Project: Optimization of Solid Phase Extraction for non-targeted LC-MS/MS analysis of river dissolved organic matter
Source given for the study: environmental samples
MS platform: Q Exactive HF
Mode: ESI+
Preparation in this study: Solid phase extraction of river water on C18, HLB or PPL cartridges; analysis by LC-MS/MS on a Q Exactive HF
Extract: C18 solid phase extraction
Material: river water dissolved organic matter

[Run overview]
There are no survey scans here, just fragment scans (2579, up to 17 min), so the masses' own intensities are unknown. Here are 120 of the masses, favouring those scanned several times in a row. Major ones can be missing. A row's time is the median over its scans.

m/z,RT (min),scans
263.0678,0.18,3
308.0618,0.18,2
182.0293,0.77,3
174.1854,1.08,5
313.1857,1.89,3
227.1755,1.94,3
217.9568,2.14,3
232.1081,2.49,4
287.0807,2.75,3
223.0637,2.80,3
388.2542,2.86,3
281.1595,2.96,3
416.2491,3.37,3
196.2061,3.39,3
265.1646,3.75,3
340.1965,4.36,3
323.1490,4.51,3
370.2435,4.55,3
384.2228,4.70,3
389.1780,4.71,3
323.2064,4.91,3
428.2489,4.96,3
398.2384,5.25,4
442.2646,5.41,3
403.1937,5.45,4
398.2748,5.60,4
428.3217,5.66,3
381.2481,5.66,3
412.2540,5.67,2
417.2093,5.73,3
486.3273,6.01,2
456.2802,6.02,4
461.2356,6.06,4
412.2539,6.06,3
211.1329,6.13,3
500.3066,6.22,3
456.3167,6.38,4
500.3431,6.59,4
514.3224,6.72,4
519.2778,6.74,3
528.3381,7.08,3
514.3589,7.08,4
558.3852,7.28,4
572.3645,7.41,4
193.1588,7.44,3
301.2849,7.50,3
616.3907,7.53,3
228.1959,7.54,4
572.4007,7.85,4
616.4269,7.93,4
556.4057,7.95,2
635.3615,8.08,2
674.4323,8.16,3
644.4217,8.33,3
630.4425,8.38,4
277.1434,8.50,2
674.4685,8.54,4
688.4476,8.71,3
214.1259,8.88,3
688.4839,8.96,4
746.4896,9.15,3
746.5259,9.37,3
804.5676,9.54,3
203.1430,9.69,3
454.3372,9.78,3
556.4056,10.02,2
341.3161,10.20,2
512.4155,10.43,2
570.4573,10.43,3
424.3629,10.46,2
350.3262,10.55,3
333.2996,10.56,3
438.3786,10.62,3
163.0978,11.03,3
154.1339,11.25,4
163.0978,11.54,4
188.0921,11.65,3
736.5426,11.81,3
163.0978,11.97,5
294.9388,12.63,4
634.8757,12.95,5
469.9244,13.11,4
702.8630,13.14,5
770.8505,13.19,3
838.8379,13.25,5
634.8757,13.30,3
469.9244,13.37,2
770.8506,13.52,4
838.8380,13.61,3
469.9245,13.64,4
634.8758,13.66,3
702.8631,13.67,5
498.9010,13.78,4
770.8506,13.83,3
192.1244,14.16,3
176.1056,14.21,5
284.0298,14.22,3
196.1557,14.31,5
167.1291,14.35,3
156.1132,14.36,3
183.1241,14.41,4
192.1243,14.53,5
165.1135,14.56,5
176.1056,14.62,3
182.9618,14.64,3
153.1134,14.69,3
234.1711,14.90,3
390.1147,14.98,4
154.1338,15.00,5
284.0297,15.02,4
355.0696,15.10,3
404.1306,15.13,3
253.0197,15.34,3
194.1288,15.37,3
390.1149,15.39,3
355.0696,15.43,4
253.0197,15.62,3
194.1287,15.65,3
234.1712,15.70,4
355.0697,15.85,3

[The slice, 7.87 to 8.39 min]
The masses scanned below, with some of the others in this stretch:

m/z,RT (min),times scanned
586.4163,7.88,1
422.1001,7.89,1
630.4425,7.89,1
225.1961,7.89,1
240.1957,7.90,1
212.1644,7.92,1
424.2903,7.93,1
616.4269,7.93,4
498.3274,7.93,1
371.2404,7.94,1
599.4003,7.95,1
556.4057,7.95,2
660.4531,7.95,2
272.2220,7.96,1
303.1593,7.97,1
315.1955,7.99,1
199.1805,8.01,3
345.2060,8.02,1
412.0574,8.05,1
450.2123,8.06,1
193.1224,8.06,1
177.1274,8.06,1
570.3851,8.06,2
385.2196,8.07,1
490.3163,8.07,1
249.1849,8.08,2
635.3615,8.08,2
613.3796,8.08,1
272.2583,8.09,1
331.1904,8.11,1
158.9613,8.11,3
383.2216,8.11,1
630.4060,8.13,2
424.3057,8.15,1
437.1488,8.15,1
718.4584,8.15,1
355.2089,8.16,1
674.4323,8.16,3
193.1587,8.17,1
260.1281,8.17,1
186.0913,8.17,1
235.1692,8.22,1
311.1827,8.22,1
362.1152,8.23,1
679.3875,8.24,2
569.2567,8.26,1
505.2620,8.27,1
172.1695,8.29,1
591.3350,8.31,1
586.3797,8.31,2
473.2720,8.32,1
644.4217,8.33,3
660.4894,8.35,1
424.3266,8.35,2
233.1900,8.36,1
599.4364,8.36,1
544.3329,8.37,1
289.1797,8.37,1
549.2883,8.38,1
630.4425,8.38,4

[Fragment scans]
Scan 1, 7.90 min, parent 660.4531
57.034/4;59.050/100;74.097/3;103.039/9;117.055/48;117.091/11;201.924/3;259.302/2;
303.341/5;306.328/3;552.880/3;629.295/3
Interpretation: Likely formula C31H62O13 ([M+NH4]+, ion C31H66NO13+). (p = 0.83).
Possible structures for C31H62O13 [M+NH4]+ (probability):
  CCCCCCCCOCCOCCOCCOCCOCCOCCOCCOCCOCCOCCOCC(=O)OC: 19%
  something else: 81%
Fragment ions:
  117.091 C6H13O2+
  117.055 C5H9O3+
  103.039 C4H7O3+
  59.050 C3H7O+

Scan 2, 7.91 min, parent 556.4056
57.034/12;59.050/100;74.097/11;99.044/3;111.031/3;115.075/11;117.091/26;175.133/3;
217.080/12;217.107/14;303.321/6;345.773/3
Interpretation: Likely formula C27H54O10 ([M+NH4]+, ion C27H58NO10+). (p = 0.89). Class: Organooxygen compounds. This scan alone may not settle the call.
Possible structures for C27H54O10 [M+NH4]+ (probability):
  CC(O)COC(C)COC(C)COC(C)COC(C)COC(C)COC(C)COC(C)COCC1CO1 (in silico): 10%
  CC(CO)OCC(C)OCC(C)OCC(C)OCC(C)OCC(C)OCC(C)OCC(C)OCC1CO1 (in silico): 3%
  something else: 87%
Fragment ions:
  217.107 C10H17O5+
  117.091 C6H13O2+
  115.075 C6H11O2+
  59.050 C3H7O+
  57.034 C3H5O+

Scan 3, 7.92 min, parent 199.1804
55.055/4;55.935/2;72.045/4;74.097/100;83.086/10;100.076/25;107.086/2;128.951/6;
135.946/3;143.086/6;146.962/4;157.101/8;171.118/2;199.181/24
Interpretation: Likely formula C11H22N2O ([M+H]+, ion C11H23N2O+). (p = 0.95). Class: Organic carbonic acids and derivatives.
Possible structures for C11H22N2O [M+H]+ (probability):
  3-cyclohexyl-1,1-diethylurea, CCN(CC)C(=O)NC1CCCCC1: 42%
  something else: 58%
Fragment ions:
  199.181 C11H23N2O+ (precursor)
  100.076 C5H10NO+ loss of C6H13N
  83.086 C6H11+
  74.097 C4H12N+

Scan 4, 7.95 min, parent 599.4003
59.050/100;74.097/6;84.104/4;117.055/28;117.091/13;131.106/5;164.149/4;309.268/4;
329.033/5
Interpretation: Best ion formula, uncertain: C29H59O12+. Another ion of the same compound would help confirm this. (p = 0.80).
Fragment ions:
  131.106 C7H15O2+
  117.091 C6H13O2+
  117.055 C5H9O3+
  59.050 C3H7O+

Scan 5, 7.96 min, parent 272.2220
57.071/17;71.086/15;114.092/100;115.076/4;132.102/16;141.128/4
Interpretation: Likely formula C15H29NO3 ([M+H]+, ion C15H30NO3+). (p = 0.99).
Possible structures for C15H29NO3 [M+H]+ (probability):
  6-(7-methyloctanoylamino)hexanoic acid, CC(C)CCCCCC(=O)NCCCCCC(=O)O: 10%
  something else: 90%
Fragment ions:
  141.128 C9H17O+
  132.102 C6H14NO2+
  114.092 C6H12NO+
  71.086 C5H11+
  57.071 C4H9+

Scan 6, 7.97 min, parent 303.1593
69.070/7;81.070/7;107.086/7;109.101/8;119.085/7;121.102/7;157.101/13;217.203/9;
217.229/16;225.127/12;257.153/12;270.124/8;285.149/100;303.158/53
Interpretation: The ion is C18H23O4+. (p = 1.00).
Fragment ions:
  303.158 C18H23O4+ (precursor)
  285.149 C18H21O3+ loss of H2O
  225.127 C16H17O+ loss of C2H6O3
  157.101 C12H13+
  121.102 C9H13+
  119.085 C9H11+
  109.101 C8H13+
  107.086 C8H11+
  81.070 C6H9+
  69.070 C5H9+

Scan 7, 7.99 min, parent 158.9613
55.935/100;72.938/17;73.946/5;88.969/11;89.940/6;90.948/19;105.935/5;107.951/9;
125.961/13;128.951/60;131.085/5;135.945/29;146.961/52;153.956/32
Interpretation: Likely salt cluster ion. (p = 0.80)

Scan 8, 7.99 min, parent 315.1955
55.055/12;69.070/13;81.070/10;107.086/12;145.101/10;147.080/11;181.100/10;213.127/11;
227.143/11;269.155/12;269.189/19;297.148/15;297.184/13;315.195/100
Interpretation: The ion is C20H27O3+. (p = 0.96).
Possible structures (probability):
  sphaeropsidin C, C=CC1(C)C=C2C(=O)CC3C(C)(C)CCCC3(C(=O)O)C2(O)CC1 as [M+H-H2O]+: 7%
  12-Oxograndiflorenic acid, C=C1CC23CCC4C(C)(C(=O)O)CCCC4(C)C2=CC(=O)C1C3 as [M+H]+: 5%
  C=CC1(C)CCC2=C(C(=O)CC3C(C)(C(=O)O)CCCC23C)C1O as [M+H-H2O]+: 3%
  something else: 85%
Fragment ions:
  315.195 C20H27O3+ (precursor)
  297.184 C20H25O2+ loss of H2O
  227.143 C16H19O+ loss of C4H8O2
  213.127 C15H17O+
  147.080 C10H11O+
  145.101 C11H13+
  107.086 C8H11+
  81.070 C6H9+
  69.070 C5H9+
  55.055 C4H7+

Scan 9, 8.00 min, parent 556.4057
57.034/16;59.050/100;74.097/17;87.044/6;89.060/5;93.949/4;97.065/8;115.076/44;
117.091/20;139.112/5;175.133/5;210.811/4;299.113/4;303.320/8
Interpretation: Likely formula C27H54O10 ([M+NH4]+, ion C27H58NO10+). (p = 0.92).
Possible structures for C27H54O10 [M+NH4]+ (probability):
  CC(O)COC(C)COC(C)COC(C)COC(C)COC(C)COC(C)COC(C)COCC1CO1 (in silico): 11%
  CC(CO)OCC(C)OCC(C)OCC(C)OCC(C)OCC(C)OCC(C)OCC(C)OCC1CO1 (in silico): 3%
  something else: 86%
Fragment ions:
  175.133 C9H19O3+
  139.112 C9H15O+
  117.091 C6H13O2+
  115.076 C6H11O2+
  97.065 C6H9O+
  89.060 C4H9O2+
  87.044 C4H7O2+
  59.050 C3H7O+
  57.034 C3H5O+

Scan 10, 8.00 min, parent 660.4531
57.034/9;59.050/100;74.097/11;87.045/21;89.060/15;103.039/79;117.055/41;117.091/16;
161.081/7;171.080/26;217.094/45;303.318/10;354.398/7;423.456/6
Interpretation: The ion is C31H66NO13+. (p = 0.96).
Fragment ions:
  423.456 C29H59O+
  171.080 C12H11O+
  161.081 C7H13O4+
  117.091 C6H13O2+
  117.055 C5H9O3+
  103.039 C4H7O3+
  89.060 C4H9O2+
  87.045 C4H7O2+
  59.050 C3H7O+
  57.034 C3H5O+

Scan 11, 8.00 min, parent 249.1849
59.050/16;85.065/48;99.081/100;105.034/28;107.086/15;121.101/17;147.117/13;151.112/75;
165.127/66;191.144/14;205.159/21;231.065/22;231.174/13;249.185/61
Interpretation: The ion is C16H25O2+. (p = 0.99).
Fragment ions:
  249.185 C16H25O2+ (precursor)
  231.174 C16H23O+ loss of H2O
  205.159 C14H21O+ loss of C2H4O
  191.144 C13H19O+ loss of C3H6O
  165.127 C11H17O+ loss of C5H8O
  151.112 C10H15O+ loss of C6H10O
  147.117 C11H15+
  121.101 C9H13+
  107.086 C8H11+
  105.034 C7H5O+
  99.081 C6H11O+
  85.065 C5H9O+
  59.050 C3H7O+

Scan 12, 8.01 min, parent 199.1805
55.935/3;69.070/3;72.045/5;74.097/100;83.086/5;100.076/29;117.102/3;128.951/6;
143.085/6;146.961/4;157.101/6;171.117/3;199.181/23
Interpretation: Likely formula C11H22N2O ([M+H]+, ion C11H23N2O+). (p = 0.96). Class: Organic carbonic acids and derivatives.
Possible structures for C11H22N2O [M+H]+ (probability):
  3-cyclohexyl-1,1-diethylurea, CCN(CC)C(=O)NC1CCCCC1: 46%
  something else: 54%
Fragment ions:
  199.181 C11H23N2O+ (precursor)
  100.076 C5H10NO+ loss of C6H13N
  83.086 C6H11+
  74.097 C4H12N+
  72.045 C3H6NO+

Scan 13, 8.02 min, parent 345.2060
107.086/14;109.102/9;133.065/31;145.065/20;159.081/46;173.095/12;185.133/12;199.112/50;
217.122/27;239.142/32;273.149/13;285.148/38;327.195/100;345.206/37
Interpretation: Likely formula C21H28O4 ([M+H]+, ion C21H29O4+). (p = 0.73).
Possible structures for C21H28O4 [M+H]+ (probability):
  Methyl 15-hydroxy-7-oxodehydroabietate, COC(=O)C1(C)CCCC2(C)c3ccc(C(C)(C)O)cc3C(=O)CC12: 8%
  CC(C)c1cc2c(cc1C(=O)O)C1(C)CCCC(C)(C(=O)O)C1CC2: 7%
  CC12CCC3c4ccc(O)cc4CCC3C1C(CCC(=O)O)CC2O: 4%
  CCC(C)(O)c1ccc2c(c1)C(=O)CC1C(C)(C(=O)O)CCCC21C (in silico): 3%
  something else: 78%
Fragment ions:
  345.206 C21H29O4+ (precursor)
  327.195 C21H27O3+ loss of H2O
  285.148 C18H21O3+ loss of C3H8O
  273.149 C17H21O3+ loss of C4H8O
  217.122 C14H17O2+
  199.112 C14H15O+
  185.133 C14H17+
  173.095 C12H13O+
  159.081 C11H11O+
  145.065 C10H9O+
  133.065 C9H9O+
  109.102 C8H13+
  107.086 C8H11+

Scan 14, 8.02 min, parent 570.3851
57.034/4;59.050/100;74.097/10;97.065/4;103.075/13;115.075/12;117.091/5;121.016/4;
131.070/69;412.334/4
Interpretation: Best ion formula, uncertain: C27H56NO11+. (p = 0.76).
Fragment ions:
  131.070 C6H11O3+
  117.091 C6H13O2+
  115.075 C6H11O2+
  103.075 C5H11O2+
  97.065 C6H9O+
  59.050 C3H7O+

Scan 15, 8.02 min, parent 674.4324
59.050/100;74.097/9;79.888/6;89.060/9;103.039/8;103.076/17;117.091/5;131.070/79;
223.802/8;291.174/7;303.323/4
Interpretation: Likely formula C31H60O14 ([M+NH4]+, ion C31H64NO14+). (p = 0.89).
Possible structures (probability):
  CC(C)(C)OC(=O)CCOCCOCCOCCOCCOCCOCCOCCOCCOCCOCC(=O)OC(C)(C)C as [M+NH4]+: 9%
  COCCOCCOCCOCCOCCOCCOCCOCCOCCOCCOCCOCCN(C)C(=O)OC(C)(C)C as [M+H]+: 4%
  something else: 87%
Fragment ions:
  291.174 C21H23O+
  131.070 C6H11O3+
  117.091 C6H13O2+
  103.076 C5H11O2+
  103.039 C4H7O3+
  89.060 C4H9O2+
  59.050 C3H7O+

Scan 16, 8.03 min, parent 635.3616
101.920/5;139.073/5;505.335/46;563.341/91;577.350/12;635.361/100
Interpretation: Best ion formula, uncertain: C29H56NaO13+. (p = 0.78).
Possible structures for C29H56O13 [M+Na]+ (probability):
  CCCCCCCC(=O)OCCOCCOCCOCCOCCOCCOCCOCCOCCOCCC(=O)O: 40%
  CCCCC(CC)C(=O)OCCOCCOCCOCCOCCOCCOCCOCCOCCOCCC(=O)O: 10%
  CCCCCCCCC(=O)OCCOCCOCCOCCOCCOCCOCCOCCOCCOCC(=O)O: 7%
  C=CC(=O)OCCOCCOCCOCCOCCOCCOCCOCCOCCOCCOCCOCCCC: 3%
  something else: 40%
Fragment ions:
  635.361 C29H56NaO13+ (precursor)
  563.341 C26H52NaO11+ loss of C3H4O2
  505.335 C24H50NaO9+
  139.073 C6H12NaO2+

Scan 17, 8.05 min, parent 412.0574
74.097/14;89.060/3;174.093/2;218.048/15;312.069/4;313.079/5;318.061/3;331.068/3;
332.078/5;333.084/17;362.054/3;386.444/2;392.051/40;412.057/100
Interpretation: [M+H]+ of C17H12F3N3O4S, probably Carboxylic acid celecoxib, NS(=O)(=O)c1ccc(-n2nc(C(F)(F)F)cc2-c2ccc(C(=O)O)cc2)cc1. (p = 0.80). Class: Azoles.
Possible structures for C17H12F3N3O4S [M+H]+ (probability):
  Carboxylic acid celecoxib, NS(=O)(=O)c1ccc(-n2nc(C(F)(F)F)cc2-c2ccc(C(=O)O)cc2)cc1: 80%
  something else: 20%
Fragment ions:
  412.057 C17H13F3N3O4S+ (precursor)
  392.051 C17H12F2N3O4S+ loss of HF
  333.084 C17H12F3N2O2+ (piece *c1ccc(-n2nc(C(F)(F)F)cc2-c2ccc(C(=O)O)cc2)cc1)
  332.078 C17H11F3N2O2+•

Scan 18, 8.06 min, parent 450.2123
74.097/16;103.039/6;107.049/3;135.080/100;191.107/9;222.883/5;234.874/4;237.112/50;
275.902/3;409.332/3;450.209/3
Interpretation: The ion is C23H32NO8+. (p = 0.97).
Fragment ions:
  450.209 C23H32NO8+ (precursor)
  237.112 C13H17O4+
  191.107 C12H15O2+
  135.080 C9H11O+
  103.039 C4H7O3+
  74.097 C4H12N+

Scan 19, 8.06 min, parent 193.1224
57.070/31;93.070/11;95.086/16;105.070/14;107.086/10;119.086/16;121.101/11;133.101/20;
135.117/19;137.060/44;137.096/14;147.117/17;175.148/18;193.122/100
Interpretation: Likely formula C12H16O2 ([M+H]+, ion C12H17O2+). (p = 0.85).
Possible structures for C12H16O2 [M+H]+ (probability):
  ibufenac, CC(C)Cc1ccc(CC(=O)O)cc1: 14%
  6-tert-butyl-2,3-dihydro-1,4-benzodioxine, CC(C)(C)c1ccc2c(c1)OCCO2: 4%
  something else: 82%
Fragment ions:
  193.122 C12H17O2+ (precursor)
  147.117 C11H15+ loss of CH2O2
  137.096 C9H13O+ loss of C3H4O
  137.060 C8H9O2+ loss of C4H8
  135.117 C10H15+ loss of C2H2O2
  133.101 C10H13+ loss of C2H4O2
  121.101 C9H13+ loss of C3H4O2
  119.086 C9H11+ loss of C3H6O2
  107.086 C8H11+ loss of C4H6O2
  105.070 C8H9+ loss of C4H8O2
  95.086 C7H11+ loss of C5H6O2
  93.070 C7H9+
  57.070 C4H9+

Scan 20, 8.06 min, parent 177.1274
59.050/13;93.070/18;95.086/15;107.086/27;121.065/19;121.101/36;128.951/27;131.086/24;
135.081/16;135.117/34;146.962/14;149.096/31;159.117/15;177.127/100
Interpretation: The ion is C12H17O+. May be an in-source fragment. (p = 0.94).
Fragment ions:
  177.127 C12H17O+ (precursor)
  159.117 C12H15+ loss of H2O
  149.096 C10H13O+ loss of C2H4
  135.117 C10H15+ loss of C2H2O
  135.081 C9H11O+ loss of C3H6
  131.086 C10H11+ loss of C2H6O
  121.101 C9H13+ loss of C3H4O
  121.065 C8H9O+ loss of C4H8
  107.086 C8H11+ loss of C4H6O
  95.086 C7H11+ loss of C5H6O
  93.070 C7H9+ loss of C5H8O
  59.050 C3H7O+

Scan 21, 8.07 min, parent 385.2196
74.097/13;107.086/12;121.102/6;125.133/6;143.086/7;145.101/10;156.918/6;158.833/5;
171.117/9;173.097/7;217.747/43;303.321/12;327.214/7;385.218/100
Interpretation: Small ions: 171.117 C13H15+, 145.101 C11H13+, 143.086 C11H11+, 125.133 C9H17+, 107.086 C8H11+. No confident formula. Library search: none.

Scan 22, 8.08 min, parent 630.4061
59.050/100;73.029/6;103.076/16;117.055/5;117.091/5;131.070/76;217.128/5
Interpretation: Likely formula C29H56O13 ([M+NH4]+, ion C29H60NO13+). (p = 0.86).
Fragment ions:
  131.070 C6H11O3+
  117.091 C6H13O2+
  117.055 C5H9O3+
  103.076 C5H11O2+
  73.029 C3H5O2+
  59.050 C3H7O+

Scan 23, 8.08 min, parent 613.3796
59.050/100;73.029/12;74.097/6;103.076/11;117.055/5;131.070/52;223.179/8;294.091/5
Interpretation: Elutes with scan 22, and the two masses fit one molecule, C29H56O13, as [M+NH4]+ there and [M+H]+ here. The ion is then C29H57O13+.
Fragment ions:
  131.070 C6H11O3+
  117.055 C5H9O3+
  103.076 C5H11O2+
  73.029 C3H5O2+
  59.050 C3H7O+

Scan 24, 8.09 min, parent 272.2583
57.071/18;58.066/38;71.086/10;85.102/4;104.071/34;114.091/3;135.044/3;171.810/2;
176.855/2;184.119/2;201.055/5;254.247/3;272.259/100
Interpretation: [M+H]+ of C16H33NO2; probably 2-(Dodecyldimethylammonio)acetate, CCCCCCCCCCCC[N+](C)(C)CC(=O)[O-] or a near isomer. (p = 0.82).
Fragment ions:
  272.259 C16H34NO2+ (precursor)
  254.247 C16H32NO+ loss of H2O
  114.091 C6H12NO+
  104.071 C4H10NO2+
  85.102 C6H13+
  71.086 C5H11+
  58.066 C3H8N+
  57.071 C4H9+

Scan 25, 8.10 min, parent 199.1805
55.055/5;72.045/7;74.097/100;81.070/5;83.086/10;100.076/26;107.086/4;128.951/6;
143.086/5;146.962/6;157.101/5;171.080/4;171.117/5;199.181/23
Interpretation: Likely formula C11H22N2O ([M+H]+, ion C11H23N2O+). (p = 0.95). Class: Organic carbonic acids and derivatives.
Possible structures for C11H22N2O [M+H]+ (probability):
  3-cyclohexyl-1,1-diethylurea, CCN(CC)C(=O)NC1CCCCC1: 46%
  something else: 54%
Fragment ions:
  199.181 C11H23N2O+ (precursor)
  107.086 C8H11+
  100.076 C5H10NO+ loss of C6H13N
  83.086 C6H11+
  81.070 C6H9+
  74.097 C4H12N+
  72.045 C3H6NO+
  55.055 C4H7+

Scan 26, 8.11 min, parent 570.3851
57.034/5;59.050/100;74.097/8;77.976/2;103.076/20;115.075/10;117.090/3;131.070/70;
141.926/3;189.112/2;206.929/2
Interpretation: Best ion formula, uncertain: C27H56NO11+. (p = 0.76).
Fragment ions:
  131.070 C6H11O3+
  115.075 C6H11O2+
  103.076 C5H11O2+
  59.050 C3H7O+
  57.034 C3H5O+

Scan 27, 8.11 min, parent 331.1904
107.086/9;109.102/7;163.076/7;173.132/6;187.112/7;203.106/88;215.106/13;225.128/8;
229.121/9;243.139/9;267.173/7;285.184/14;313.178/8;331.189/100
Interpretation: Likely formula C20H26O4 ([M+H]+, ion C20H27O4+). (p = 0.84).
Possible structures for C20H26O4 [M+H]+ (probability):
  CC(C)c1cc2c(cc1O)C(=O)CC1C(C)(C(=O)O)CCCC21C: 8%
  CC(C)C1=CC(=O)C2=C(CCC3C(C)(C(=O)O)CCCC23C)C1=O: 8%
  something else: 84%
Fragment ions:
  331.189 C20H27O4+ (precursor)
  243.139 C16H19O2+ loss of C4H8O2
  225.128 C16H17O+
  203.106 C13H15O2+
  187.112 C13H15O+
  173.132 C13H17+
  163.076 C10H11O2+
  109.102 C8H13+
  107.086 C8H11+

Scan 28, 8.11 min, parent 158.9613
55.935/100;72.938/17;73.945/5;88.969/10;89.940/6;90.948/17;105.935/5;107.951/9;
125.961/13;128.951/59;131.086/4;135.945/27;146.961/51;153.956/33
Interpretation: Likely salt cluster ion. (p = 0.80)

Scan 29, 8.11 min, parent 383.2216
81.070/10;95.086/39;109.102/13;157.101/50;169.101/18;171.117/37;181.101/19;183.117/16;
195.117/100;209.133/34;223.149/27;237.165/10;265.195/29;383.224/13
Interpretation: The ion is C24H31O4+. (p = 0.99). Class: Prenol lipids.
Fragment ions:
  383.224 C24H31O4+ (precursor)
  265.195 C20H25+
  237.165 C18H21+
  223.149 C17H19+
  209.133 C16H17+
  195.117 C15H15+
  183.117 C14H15+
  181.101 C14H13+
  171.117 C13H15+
  169.101 C13H13+
  157.101 C12H13+
  109.102 C8H13+
  95.086 C7H11+
  81.070 C6H9+

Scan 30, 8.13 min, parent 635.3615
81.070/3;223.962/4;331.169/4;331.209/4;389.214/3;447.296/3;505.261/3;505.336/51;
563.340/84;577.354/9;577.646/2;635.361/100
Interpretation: Comes out with scan 22, and together they fit one molecule, C29H56O13, as [M+NH4]+ there and [M+Na]+ here. The ion is then C29H56NaO13+.
Possible structures for C29H56O13 [M+Na]+ (probability):
  CCCCCCCC(=O)OCCOCCOCCOCCOCCOCCOCCOCCOCCOCCC(=O)O: 40%
  CCCCC(CC)C(=O)OCCOCCOCCOCCOCCOCCOCCOCCOCCOCCC(=O)O: 10%
  CCCCCCCCC(=O)OCCOCCOCCOCCOCCOCCOCCOCCOCCOCC(=O)O: 7%
  C=CC(=O)OCCOCCOCCOCCOCCOCCOCCOCCOCCOCCOCCOCCCC: 3%
  something else: 40%
Fragment ions:
  635.361 C29H56NaO13+ (precursor)
  563.340 C26H52NaO11+ loss of C3H4O2
  505.336 C24H50NaO9+
  331.209 C15H32NaO6+
  331.169 C23H23O2+

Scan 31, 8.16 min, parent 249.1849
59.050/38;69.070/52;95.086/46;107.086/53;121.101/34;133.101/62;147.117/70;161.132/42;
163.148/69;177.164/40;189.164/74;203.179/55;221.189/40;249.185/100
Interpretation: The ion is C16H25O2+. (p = 1.00).
Fragment ions:
  249.185 C16H25O2+ (precursor)
  203.179 C15H23+ loss of CH2O2
  189.164 C14H21+ loss of C2H4O2
  177.164 C13H21+ loss of C3H4O2
  163.148 C12H19+ loss of C4H6O2
  161.132 C12H17+ loss of C4H8O2
  147.117 C11H15+
  133.101 C10H13+
  121.101 C9H13+
  107.086 C8H11+
  95.086 C7H11+
  69.070 C5H9+
  59.050 C3H7O+

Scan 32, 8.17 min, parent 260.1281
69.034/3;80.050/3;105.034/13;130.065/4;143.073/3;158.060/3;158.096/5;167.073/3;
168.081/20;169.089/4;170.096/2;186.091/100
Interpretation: Likely formula C15H17NO3 ([M+H]+, ion C15H18NO3+). (p = 0.75).
Fragment ions:
  186.091 C12H12NO+ loss of C3H6O2
  168.081 C12H10N+ loss of C3H8O3
  158.096 C11H12N+
  105.034 C7H5O+

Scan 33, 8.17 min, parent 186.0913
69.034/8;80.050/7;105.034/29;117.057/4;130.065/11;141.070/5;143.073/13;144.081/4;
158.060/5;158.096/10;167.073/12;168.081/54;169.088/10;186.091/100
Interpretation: The ion is C12H12NO+. (p = 0.99).
Fragment ions:
  186.091 C12H12NO+ (precursor)
  169.088 C12H11N+•
  168.081 C12H10N+ loss of H2O
  167.073 C12H9N+•
  158.096 C11H12N+ loss of CO
  158.060 C10H8NO+ loss of C2H4
  144.081 C10H10N+ loss of C2H2O
  143.073 C10H9N+•
  141.070 C11H9+ loss of CH3NO
  130.065 C9H8N+ loss of C3H4O
  105.034 C7H5O+ loss of C5H7N
  80.050 C5H6N+
  69.034 C4H5O+

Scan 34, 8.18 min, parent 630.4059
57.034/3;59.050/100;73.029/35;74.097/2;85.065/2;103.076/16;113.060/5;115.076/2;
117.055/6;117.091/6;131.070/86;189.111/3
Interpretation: Likely formula C29H56O13 ([M+NH4]+, ion C29H60NO13+). (p = 0.86).
Fragment ions:
  131.070 C6H11O3+
  117.091 C6H13O2+
  117.055 C5H9O3+
  113.060 C6H9O2+
  103.076 C5H11O2+
  73.029 C3H5O2+
  59.050 C3H7O+

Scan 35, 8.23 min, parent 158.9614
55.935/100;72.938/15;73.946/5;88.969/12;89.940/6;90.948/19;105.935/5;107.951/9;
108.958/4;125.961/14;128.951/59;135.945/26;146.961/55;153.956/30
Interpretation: Likely salt cluster ion. (p = 0.80)

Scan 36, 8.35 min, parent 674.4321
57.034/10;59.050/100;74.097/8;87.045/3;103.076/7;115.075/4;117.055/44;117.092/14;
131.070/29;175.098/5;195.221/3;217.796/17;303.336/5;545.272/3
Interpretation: Best ion formula, uncertain: C31H64NO14+. (p = 0.66).
Fragment ions:
  175.098 C8H15O4+
  131.070 C6H11O3+
  117.092 C6H13O2+
  117.055 C5H9O3+
  103.076 C5H11O2+
  59.050 C3H7O+
  57.034 C3H5O+

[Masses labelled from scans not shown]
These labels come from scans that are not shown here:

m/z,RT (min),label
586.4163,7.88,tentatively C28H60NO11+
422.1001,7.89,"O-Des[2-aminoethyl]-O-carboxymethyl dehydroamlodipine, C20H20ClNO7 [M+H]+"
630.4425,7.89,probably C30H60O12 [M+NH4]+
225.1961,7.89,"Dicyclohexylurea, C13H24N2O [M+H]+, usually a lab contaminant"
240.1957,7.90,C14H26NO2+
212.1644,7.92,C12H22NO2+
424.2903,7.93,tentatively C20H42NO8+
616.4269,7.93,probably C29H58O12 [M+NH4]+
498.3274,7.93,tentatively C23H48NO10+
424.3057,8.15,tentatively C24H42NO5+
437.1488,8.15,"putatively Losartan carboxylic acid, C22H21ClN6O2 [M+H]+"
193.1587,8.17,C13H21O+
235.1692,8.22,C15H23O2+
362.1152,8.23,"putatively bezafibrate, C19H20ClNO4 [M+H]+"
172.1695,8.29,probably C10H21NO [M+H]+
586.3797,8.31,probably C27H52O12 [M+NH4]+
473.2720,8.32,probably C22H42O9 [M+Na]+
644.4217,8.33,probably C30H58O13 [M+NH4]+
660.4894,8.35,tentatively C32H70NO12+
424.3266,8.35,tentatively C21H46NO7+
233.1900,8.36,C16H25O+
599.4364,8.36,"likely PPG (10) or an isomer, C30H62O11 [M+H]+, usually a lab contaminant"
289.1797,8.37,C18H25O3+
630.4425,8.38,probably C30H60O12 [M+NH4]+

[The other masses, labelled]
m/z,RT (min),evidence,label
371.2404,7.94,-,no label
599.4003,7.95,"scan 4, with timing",probably [M+H]+ of the molecule that gives 616.4269 (C29H58O12)
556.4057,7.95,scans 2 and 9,probably C27H54O10 [M+NH4]+
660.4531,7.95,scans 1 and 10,probably C31H62O13 [M+NH4]+
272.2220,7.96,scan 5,probably C15H29NO3 [M+H]+
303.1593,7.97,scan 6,C18H23O4+
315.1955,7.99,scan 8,C20H27O3+
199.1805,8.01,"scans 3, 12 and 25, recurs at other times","probably C11H22N2O [M+H]+ (perhaps background, or a peak's tail)"
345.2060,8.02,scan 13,probably C21H28O4 [M+H]+
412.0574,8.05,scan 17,"likely Carboxylic acid celecoxib, C17H12F3N3O4S [M+H]+"
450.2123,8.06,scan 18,C23H32NO8+
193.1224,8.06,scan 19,probably C12H16O2 [M+H]+
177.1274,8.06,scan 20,probably C12H17O+
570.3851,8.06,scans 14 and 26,tentatively C27H56NO11+
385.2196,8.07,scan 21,no label
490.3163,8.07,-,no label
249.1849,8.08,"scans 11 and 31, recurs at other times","C16H25O2+ (perhaps background, or a peak's tail)"
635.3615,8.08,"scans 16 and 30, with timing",probably [M+Na]+ of the molecule that gives 630.4060 (C29H56O13)
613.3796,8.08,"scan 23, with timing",probably [M+H]+ of the molecule that gives 630.4060 (C29H56O13)
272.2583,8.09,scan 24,"likely 2-(Dodecyldimethylammonio)acetate or an isomer, C16H33NO2 [M+H]+, usually a lab contaminant"
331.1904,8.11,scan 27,probably C20H26O4 [M+H]+
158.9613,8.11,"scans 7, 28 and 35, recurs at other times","probably a salt cluster ion (perhaps background, or a peak's tail)"
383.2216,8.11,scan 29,C24H31O4+
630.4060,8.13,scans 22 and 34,probably C29H56O13 [M+NH4]+
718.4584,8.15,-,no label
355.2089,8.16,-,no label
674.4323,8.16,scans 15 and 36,probably C31H60O14 [M+NH4]+
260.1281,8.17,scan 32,probably C15H17NO3 [M+H]+
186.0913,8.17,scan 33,C12H12NO+
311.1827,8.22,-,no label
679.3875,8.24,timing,probably [M+Na]+ of the molecule that gives 674.4323 (C31H60O14)
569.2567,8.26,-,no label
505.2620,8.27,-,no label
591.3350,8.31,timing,probably [M+Na]+ of the molecule that gives 586.3797 (C27H52O12)
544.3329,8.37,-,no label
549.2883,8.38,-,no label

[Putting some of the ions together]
- At 7.93 min, 2 masses probably come from one molecule, C29H58O12: 616.4269 [M+NH4]+ and 599.4003 [M+H]+.
- At 8.13 min, 3 masses probably come from one molecule, C29H56O13: 630.4060 [M+NH4]+, 613.3796 [M+H]+ and 635.3615 [M+Na]+.
- At 8.16 min, 2 masses probably come from one molecule, C31H60O14: 674.4323 [M+NH4]+ and 679.3875 [M+Na]+.
- At 8.31 min, 2 masses probably come from one molecule, C27H52O12: 586.3797 [M+NH4]+ and 591.3350 [M+Na]+.